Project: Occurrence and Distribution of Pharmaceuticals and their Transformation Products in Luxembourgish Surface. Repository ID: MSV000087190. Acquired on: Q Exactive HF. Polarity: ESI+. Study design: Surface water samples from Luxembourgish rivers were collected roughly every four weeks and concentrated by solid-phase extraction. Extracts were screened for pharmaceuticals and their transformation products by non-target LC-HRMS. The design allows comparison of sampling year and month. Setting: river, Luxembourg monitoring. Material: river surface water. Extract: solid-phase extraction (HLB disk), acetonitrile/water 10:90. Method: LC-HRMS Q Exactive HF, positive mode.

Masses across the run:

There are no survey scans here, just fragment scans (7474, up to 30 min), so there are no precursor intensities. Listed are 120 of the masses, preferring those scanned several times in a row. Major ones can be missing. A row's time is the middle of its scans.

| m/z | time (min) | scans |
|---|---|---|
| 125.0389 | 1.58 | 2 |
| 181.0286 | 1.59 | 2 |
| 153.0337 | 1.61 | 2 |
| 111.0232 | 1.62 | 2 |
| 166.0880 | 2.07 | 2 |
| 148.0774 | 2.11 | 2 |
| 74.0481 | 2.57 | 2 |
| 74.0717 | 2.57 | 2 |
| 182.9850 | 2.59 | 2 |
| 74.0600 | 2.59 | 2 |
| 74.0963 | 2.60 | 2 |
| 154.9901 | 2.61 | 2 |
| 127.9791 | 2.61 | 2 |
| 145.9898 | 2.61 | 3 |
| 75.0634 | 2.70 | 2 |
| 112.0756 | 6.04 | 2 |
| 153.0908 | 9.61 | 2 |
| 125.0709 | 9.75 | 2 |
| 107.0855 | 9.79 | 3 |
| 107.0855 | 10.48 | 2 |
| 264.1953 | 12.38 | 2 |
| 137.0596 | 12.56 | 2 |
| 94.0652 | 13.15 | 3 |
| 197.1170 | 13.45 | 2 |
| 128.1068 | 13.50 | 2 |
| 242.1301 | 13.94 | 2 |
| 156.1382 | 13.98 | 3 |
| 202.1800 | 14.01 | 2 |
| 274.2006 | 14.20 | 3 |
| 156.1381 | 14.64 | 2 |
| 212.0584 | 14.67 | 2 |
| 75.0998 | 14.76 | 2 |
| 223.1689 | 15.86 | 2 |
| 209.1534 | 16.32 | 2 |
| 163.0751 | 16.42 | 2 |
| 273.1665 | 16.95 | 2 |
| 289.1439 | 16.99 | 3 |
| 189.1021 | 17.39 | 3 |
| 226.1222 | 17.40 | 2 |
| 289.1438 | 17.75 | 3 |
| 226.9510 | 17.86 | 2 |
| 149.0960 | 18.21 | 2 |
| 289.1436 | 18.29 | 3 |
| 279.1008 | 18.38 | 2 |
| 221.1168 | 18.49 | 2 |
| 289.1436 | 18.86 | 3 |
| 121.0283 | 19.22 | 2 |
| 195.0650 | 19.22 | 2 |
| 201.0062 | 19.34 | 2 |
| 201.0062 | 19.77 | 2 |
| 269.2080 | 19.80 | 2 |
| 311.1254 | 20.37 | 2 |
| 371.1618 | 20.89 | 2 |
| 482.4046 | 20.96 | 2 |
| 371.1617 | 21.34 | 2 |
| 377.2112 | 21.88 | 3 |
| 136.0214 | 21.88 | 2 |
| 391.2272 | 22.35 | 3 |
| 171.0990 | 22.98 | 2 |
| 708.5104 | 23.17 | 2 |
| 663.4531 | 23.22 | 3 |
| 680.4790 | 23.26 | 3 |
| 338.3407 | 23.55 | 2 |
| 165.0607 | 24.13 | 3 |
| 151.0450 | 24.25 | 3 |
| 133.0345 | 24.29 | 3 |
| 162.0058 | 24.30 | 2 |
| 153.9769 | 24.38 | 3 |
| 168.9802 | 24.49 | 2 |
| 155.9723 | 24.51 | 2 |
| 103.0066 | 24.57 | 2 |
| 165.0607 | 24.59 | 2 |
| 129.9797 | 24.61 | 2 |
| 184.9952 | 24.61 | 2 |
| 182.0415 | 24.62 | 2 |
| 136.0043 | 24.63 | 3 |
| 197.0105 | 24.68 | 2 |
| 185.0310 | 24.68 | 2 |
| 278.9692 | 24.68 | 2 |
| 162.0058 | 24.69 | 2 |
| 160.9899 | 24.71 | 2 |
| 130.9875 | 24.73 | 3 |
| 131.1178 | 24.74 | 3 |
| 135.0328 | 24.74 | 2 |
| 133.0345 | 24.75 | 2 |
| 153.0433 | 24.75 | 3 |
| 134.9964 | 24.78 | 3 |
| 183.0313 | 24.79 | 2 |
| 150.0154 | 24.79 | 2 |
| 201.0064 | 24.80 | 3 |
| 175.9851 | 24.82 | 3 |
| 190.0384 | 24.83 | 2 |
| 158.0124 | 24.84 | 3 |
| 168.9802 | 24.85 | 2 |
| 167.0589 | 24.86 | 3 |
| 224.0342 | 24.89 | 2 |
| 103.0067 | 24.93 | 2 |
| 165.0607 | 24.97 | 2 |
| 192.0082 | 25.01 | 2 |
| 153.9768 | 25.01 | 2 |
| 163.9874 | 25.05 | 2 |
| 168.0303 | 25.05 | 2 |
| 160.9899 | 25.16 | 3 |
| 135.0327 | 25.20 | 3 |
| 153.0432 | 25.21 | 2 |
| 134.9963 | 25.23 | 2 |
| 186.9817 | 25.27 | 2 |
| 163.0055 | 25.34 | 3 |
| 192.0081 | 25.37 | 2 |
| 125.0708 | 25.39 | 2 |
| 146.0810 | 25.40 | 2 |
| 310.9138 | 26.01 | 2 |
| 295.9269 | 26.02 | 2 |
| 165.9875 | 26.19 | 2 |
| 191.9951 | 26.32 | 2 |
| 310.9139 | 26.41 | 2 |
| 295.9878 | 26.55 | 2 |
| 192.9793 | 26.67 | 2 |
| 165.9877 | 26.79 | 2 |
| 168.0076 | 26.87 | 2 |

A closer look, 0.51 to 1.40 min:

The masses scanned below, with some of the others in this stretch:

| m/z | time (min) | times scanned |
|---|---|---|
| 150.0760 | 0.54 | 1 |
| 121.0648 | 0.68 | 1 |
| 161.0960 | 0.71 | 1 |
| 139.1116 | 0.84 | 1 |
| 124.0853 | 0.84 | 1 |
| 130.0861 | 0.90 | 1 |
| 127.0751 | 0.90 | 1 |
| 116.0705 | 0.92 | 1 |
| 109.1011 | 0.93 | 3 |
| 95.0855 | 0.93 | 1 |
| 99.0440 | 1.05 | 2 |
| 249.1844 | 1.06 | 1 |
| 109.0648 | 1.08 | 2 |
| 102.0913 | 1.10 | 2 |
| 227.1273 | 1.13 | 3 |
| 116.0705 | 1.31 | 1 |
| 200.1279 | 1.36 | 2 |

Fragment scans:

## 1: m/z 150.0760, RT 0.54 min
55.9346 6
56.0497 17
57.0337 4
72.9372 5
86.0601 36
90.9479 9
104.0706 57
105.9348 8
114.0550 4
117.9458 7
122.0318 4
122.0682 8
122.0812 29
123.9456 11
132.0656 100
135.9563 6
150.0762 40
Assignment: C5H12NO4+; most likely C5H11NO4 as [M+H]+. No structure assigned.
Candidates for C5H11NO4 [M+H]+, with the chance of each:
N-[1,3-dihydroxy-2-(hydroxymethyl)propan-2-yl]formamide, O=CNC(CO)(CO)CO 0.24
N-(2,3,4-trihydroxybutyl)formamide, O=CNCC(O)C(O)CO 0.06
something else 0.70
Peak formulas, by exact mass:
m/z 150.0762 C5H12NO4+ (precursor)
m/z 132.0656 C5H10NO3+ (H2O lost)
m/z 122.0812 C4H12NO3+ (CO lost)
m/z 114.0550 C5H8NO2+ (2 H2O lost)
m/z 104.0706 C4H10NO2+ (CH2O2 lost)
m/z 86.0601 C4H8NO+ (CH2O2 + H2O lost)
m/z 57.0337 C3H5O+ (C2H7NO3 lost)
m/z 56.0497 C3H6N+ (C2H6O4 lost)

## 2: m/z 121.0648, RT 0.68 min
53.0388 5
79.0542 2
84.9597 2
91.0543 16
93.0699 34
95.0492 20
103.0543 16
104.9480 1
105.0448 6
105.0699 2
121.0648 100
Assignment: Composition C8H9O+; not identified further.
Peak formulas, by exact mass:
m/z 121.0648 C8H9O+ (precursor)
m/z 103.0543 C8H7+ (H2O lost)
m/z 95.0492 C6H7O+ (C2H2 lost)
m/z 93.0699 C7H9+ (CO lost)
m/z 91.0543 C7H7+ (CH2O lost)
m/z 79.0542 C6H7+ (C2H2O lost)
m/z 53.0388 C4H5+ (C4H4O lost)

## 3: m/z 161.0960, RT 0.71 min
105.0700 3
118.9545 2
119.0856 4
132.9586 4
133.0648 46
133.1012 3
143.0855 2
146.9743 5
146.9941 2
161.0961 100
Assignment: Composition C11H13O+; not identified further.
Peak formulas, by exact mass:
m/z 161.0961 C11H13O+ (precursor)
m/z 143.0855 C11H11+ (H2O lost)
m/z 133.1012 C10H13+ (CO lost)
m/z 133.0648 C9H9O+ (C2H4 lost)
m/z 119.0856 C9H11+ (C2H2O lost)
m/z 105.0700 C8H9+ (C3H4O lost)

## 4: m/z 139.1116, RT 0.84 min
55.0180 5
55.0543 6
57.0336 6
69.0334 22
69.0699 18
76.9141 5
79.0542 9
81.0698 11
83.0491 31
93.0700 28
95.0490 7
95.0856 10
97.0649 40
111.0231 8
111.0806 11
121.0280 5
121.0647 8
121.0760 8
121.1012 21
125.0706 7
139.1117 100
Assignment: Composition C9H15O+; not identified further.
Peak formulas, by exact mass:
m/z 139.1117 C9H15O+ (precursor)
m/z 121.1012 C9H13+ (H2O lost)
m/z 111.0806 C7H11O+ (C2H4 lost)
m/z 97.0649 C6H9O+ (C3H6 lost)
m/z 95.0856 C7H11+ (C2H4O lost)
m/z 95.0490 C6H7O+ (C3H8 lost)
m/z 93.0700 C7H9+ (C2H6O lost)
m/z 83.0491 C5H7O+ (C4H8 lost)
m/z 81.0698 C6H9+ (C3H6O lost)
m/z 79.0542 C6H7+ (C3H8O lost)
m/z 69.0699 C5H9+ (C4H6O lost)
m/z 69.0334 C4H5O+ (C5H10 lost)
m/z 57.0336 C3H5O+ (C6H10 lost)
m/z 55.0543 C4H7+ (C5H8O lost)
m/z 55.0180 C3H3O+ (C6H12 lost)

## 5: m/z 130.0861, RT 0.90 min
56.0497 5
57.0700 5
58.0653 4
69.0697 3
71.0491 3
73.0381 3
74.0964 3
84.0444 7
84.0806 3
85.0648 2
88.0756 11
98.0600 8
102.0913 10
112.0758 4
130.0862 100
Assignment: Composition C6H12NO2+; not identified further.
Peak formulas, by exact mass:
m/z 130.0862 C6H12NO2+ (precursor)
m/z 112.0758 C6H10NO+ (H2O lost)
m/z 102.0913 C5H12NO+ (CO lost)
m/z 98.0600 C5H8NO+ (CH4O lost)
m/z 88.0756 C4H10NO+ (C2H2O lost)
m/z 85.0648 C5H9O+ (CH3NO lost)
m/z 84.0806 C5H10N+ (CH2O2 lost)
m/z 84.0444 C4H6NO+ (C2H6O lost)
m/z 74.0964 C4H12N+ (C2O2 lost)
m/z 71.0491 C4H7O+ (C2H5NO lost)
m/z 69.0697 C5H9+ (CH3NO2 lost)
m/z 58.0653 C3H8N+ (C3H4O2 lost)
m/z 57.0700 C4H9+ (C2H3NO2 lost)
m/z 56.0497 C3H6N+ (C3H6O2 lost)

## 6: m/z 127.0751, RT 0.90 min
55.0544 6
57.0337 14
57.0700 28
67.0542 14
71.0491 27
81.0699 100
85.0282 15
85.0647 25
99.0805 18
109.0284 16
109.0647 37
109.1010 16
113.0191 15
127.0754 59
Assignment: Composition C7H11O2+; not identified further.
Peak formulas, by exact mass:
m/z 127.0754 C7H11O2+ (precursor)
m/z 109.0647 C7H9O+ (H2O lost)
m/z 99.0805 C6H11O+ (CO lost)
m/z 85.0647 C5H9O+ (C2H2O lost)
m/z 85.0282 C4H5O2+ (C3H6 lost)
m/z 81.0699 C6H9+ (CH2O2 lost)
m/z 71.0491 C4H7O+ (C3H4O lost)
m/z 67.0542 C5H7+ (C2H4O2 lost)
m/z 57.0700 C4H9+ (C3H2O2 lost)
m/z 57.0337 C3H5O+ (C4H6O lost)
m/z 55.0544 C4H7+ (C3H4O2 lost)

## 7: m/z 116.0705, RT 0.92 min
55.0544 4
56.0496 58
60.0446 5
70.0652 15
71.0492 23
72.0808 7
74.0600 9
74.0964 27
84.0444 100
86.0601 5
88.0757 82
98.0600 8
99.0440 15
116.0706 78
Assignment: Composition C5H10NO2+; not identified further.
Peak formulas, by exact mass:
m/z 116.0706 C5H10NO2+ (precursor)
m/z 99.0440 C5H7O2+ (NH3 lost)
m/z 98.0600 C5H8NO+ (H2O lost)
m/z 88.0757 C4H10NO+ (CO lost)
m/z 86.0601 C4H8NO+ (CH2O lost)
m/z 84.0444 C4H6NO+ (CH4O lost)
m/z 74.0600 C3H8NO+ (C2H2O lost)
m/z 72.0808 C4H10N+ (CO2 lost)
m/z 71.0492 C4H7O+ (CH3NO lost)
m/z 70.0652 C4H8N+ (CH2O2 lost)
m/z 60.0446 C2H6NO+ (C3H4O lost)
m/z 56.0496 C3H6N+ (C2H4O2 lost)
m/z 55.0544 C4H7+ (CH3NO2 lost)

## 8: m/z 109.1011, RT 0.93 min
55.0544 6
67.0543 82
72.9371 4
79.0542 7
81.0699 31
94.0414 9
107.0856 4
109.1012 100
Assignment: Composition C8H13+; not identified further.
Peak formulas, by exact mass:
m/z 109.1012 C8H13+ (precursor)
m/z 81.0699 C6H9+ (C2H4 lost)
m/z 79.0542 C6H7+ (C2H6 lost)
m/z 67.0543 C5H7+ (C3H6 lost)
m/z 55.0544 C4H7+ (C4H6 lost)

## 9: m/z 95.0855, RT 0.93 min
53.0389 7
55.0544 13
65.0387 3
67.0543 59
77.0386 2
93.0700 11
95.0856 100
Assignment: Composition C7H11+; not identified further.
Candidates for C7H12O [M+H-H2O]+, with the chance of each:
2E,4Z-Heptadien-1-ol, CCC=CC=CCO 0.11
something else 0.89
Peak formulas, by exact mass:
m/z 95.0856 C7H11+ (precursor)
m/z 67.0543 C5H7+ (C2H4 lost)
m/z 65.0387 C5H5+ (C2H6 lost)
m/z 55.0544 C4H7+ (C3H4 lost)
m/z 53.0389 C4H5+ (C3H6 lost)

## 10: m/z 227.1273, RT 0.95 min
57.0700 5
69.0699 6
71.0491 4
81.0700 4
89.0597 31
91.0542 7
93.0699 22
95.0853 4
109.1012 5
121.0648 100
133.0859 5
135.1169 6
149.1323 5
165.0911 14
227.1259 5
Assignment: Best ion formula, uncertain: C12H19O4+.
Peak formulas, by exact mass:
m/z 227.1259 C12H19O4+ (precursor)
m/z 165.0911 C10H13O2+ (C2H6O2 lost)
m/z 149.1323 C11H17+ (CH2O4 lost)
m/z 135.1169 C10H15+ (C2H4O4 lost)
m/z 133.0859 C6H13O3+ (C6H6O lost)
m/z 121.0648 C8H9O+
m/z 109.1012 C8H13+
m/z 95.0853 C7H11+
m/z 93.0699 C7H9+
m/z 91.0542 C7H7+
m/z 89.0597 C4H9O2+
m/z 81.0700 C6H9+
m/z 71.0491 C4H7O+
m/z 69.0699 C5H9+
m/z 57.0700 C4H9+

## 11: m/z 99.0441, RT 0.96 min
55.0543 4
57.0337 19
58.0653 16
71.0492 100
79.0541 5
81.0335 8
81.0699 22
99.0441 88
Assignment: Composition C5H7O2+; not identified further.
Peak formulas, by exact mass:
m/z 99.0441 C5H7O2+ (precursor)
m/z 81.0335 C5H5O+ (H2O lost)
m/z 71.0492 C4H7O+ (CO lost)
m/z 57.0337 C3H5O+ (C2H2O lost)
m/z 55.0543 C4H7+ (CO2 lost)

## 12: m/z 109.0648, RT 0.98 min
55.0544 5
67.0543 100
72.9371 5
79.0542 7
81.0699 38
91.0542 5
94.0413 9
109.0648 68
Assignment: Composition C7H9O+; not identified further.
Peak formulas, by exact mass:
m/z 109.0648 C7H9O+ (precursor)
m/z 91.0542 C7H7+ (H2O lost)
m/z 81.0699 C6H9+ (CO lost)
m/z 79.0542 C6H7+ (CH2O lost)
m/z 67.0543 C5H7+ (C2H2O lost)
m/z 55.0544 C4H7+ (C3H2O lost)

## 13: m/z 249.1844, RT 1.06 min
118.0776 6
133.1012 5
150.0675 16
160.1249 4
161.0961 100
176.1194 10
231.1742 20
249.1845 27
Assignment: Best ion formula, uncertain: C16H25O2+.
Peak formulas, by exact mass:
m/z 249.1845 C16H25O2+ (precursor)
m/z 231.1742 C16H23O+ (H2O lost)
m/z 176.1194 C12H16O+•
m/z 161.0961 C11H13O+ (C5H12O lost)
m/z 150.0675 C9H10O2+•
m/z 133.1012 C10H13+

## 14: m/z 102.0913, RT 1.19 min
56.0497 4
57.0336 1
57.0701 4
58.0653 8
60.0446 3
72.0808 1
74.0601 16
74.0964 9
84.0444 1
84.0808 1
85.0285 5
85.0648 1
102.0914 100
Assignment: Composition C5H12NO+; not identified further.
Peak formulas, by exact mass:
m/z 102.0914 C5H12NO+ (precursor)
m/z 85.0648 C5H9O+ (NH3 lost)
m/z 84.0808 C5H10N+ (H2O lost)
m/z 74.0964 C4H12N+ (CO lost)
m/z 74.0601 C3H8NO+ (C2H4 lost)
m/z 72.0808 C4H10N+ (CH2O lost)
m/z 60.0446 C2H6NO+ (C3H6 lost)
m/z 58.0653 C3H8N+ (C2H4O lost)
m/z 57.0701 C4H9+ (CH3NO lost)
m/z 57.0336 C3H5O+ (C2H7N lost)
m/z 56.0497 C3H6N+ (C2H6O lost)

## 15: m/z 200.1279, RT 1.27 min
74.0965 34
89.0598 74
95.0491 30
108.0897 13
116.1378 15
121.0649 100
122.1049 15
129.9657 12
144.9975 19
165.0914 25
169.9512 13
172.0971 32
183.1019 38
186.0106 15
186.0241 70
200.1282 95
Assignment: Composition C10H18NO3+; not identified further.
Peak formulas, by exact mass:
m/z 200.1282 C10H18NO3+ (precursor)
m/z 183.1019 C10H15O3+ (NH3 lost)
m/z 172.0971 C8H14NO3+ (C2H4 lost)
m/z 165.0914 C10H13O2+ (H2O + NH3 lost)
m/z 121.0649 C8H9O+
m/z 95.0491 C6H7O+
m/z 89.0598 C4H9O2+

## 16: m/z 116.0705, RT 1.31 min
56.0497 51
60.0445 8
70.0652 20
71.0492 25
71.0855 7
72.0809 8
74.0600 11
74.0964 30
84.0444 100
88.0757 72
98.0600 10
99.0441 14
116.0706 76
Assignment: Composition C5H10NO2+; not identified further.
Peak formulas, by exact mass:
m/z 116.0706 C5H10NO2+ (precursor)
m/z 99.0441 C5H7O2+ (NH3 lost)
m/z 98.0600 C5H8NO+ (H2O lost)
m/z 88.0757 C4H10NO+ (CO lost)
m/z 84.0444 C4H6NO+ (CH4O lost)
m/z 74.0600 C3H8NO+ (C2H2O lost)
m/z 72.0809 C4H10N+ (CO2 lost)
m/z 71.0492 C4H7O+ (CH3NO lost)
m/z 70.0652 C4H8N+ (CH2O2 lost)
m/z 60.0445 C2H6NO+ (C3H4O lost)
m/z 56.0497 C3H6N+ (C2H4O2 lost)

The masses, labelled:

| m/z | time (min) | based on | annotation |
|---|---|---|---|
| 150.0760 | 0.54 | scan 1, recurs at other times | probably C5H11NO4 [M+H]+ (perhaps background, or a peak's tail) |
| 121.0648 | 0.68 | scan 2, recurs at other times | C8H9O+ (perhaps background, or a peak's tail) |
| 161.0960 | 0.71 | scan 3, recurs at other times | C11H13O+ (perhaps background, or a peak's tail) |
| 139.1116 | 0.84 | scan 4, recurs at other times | C9H15O+ (perhaps background, or a peak's tail) |
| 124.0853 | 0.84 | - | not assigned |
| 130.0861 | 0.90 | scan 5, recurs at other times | C6H12NO2+ (perhaps background, or a peak's tail) |
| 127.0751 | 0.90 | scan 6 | C7H11O2+ |
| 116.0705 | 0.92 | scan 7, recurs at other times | C5H10NO2+ (perhaps background, or a peak's tail) |
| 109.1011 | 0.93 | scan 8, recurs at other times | C8H13+ (perhaps background, or a peak's tail) |
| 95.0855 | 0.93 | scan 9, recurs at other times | C7H11+ (perhaps background, or a peak's tail) |
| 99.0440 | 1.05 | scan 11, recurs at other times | C5H7O2+ (perhaps background, or a peak's tail) |
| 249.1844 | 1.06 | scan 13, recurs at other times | tentatively C16H25O2+ (perhaps background, or a peak's tail) |
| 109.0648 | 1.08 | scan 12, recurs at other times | C7H9O+ (perhaps background, or a peak's tail) |
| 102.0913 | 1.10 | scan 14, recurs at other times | C5H12NO+ (perhaps background, or a peak's tail) |
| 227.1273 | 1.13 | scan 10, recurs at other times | tentatively C12H19O4+ (perhaps background, or a peak's tail) |
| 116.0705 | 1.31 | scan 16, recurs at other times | C5H10NO2+ (perhaps background, or a peak's tail) |
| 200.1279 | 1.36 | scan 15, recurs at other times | C10H18NO3+ (perhaps background, or a peak's tail) |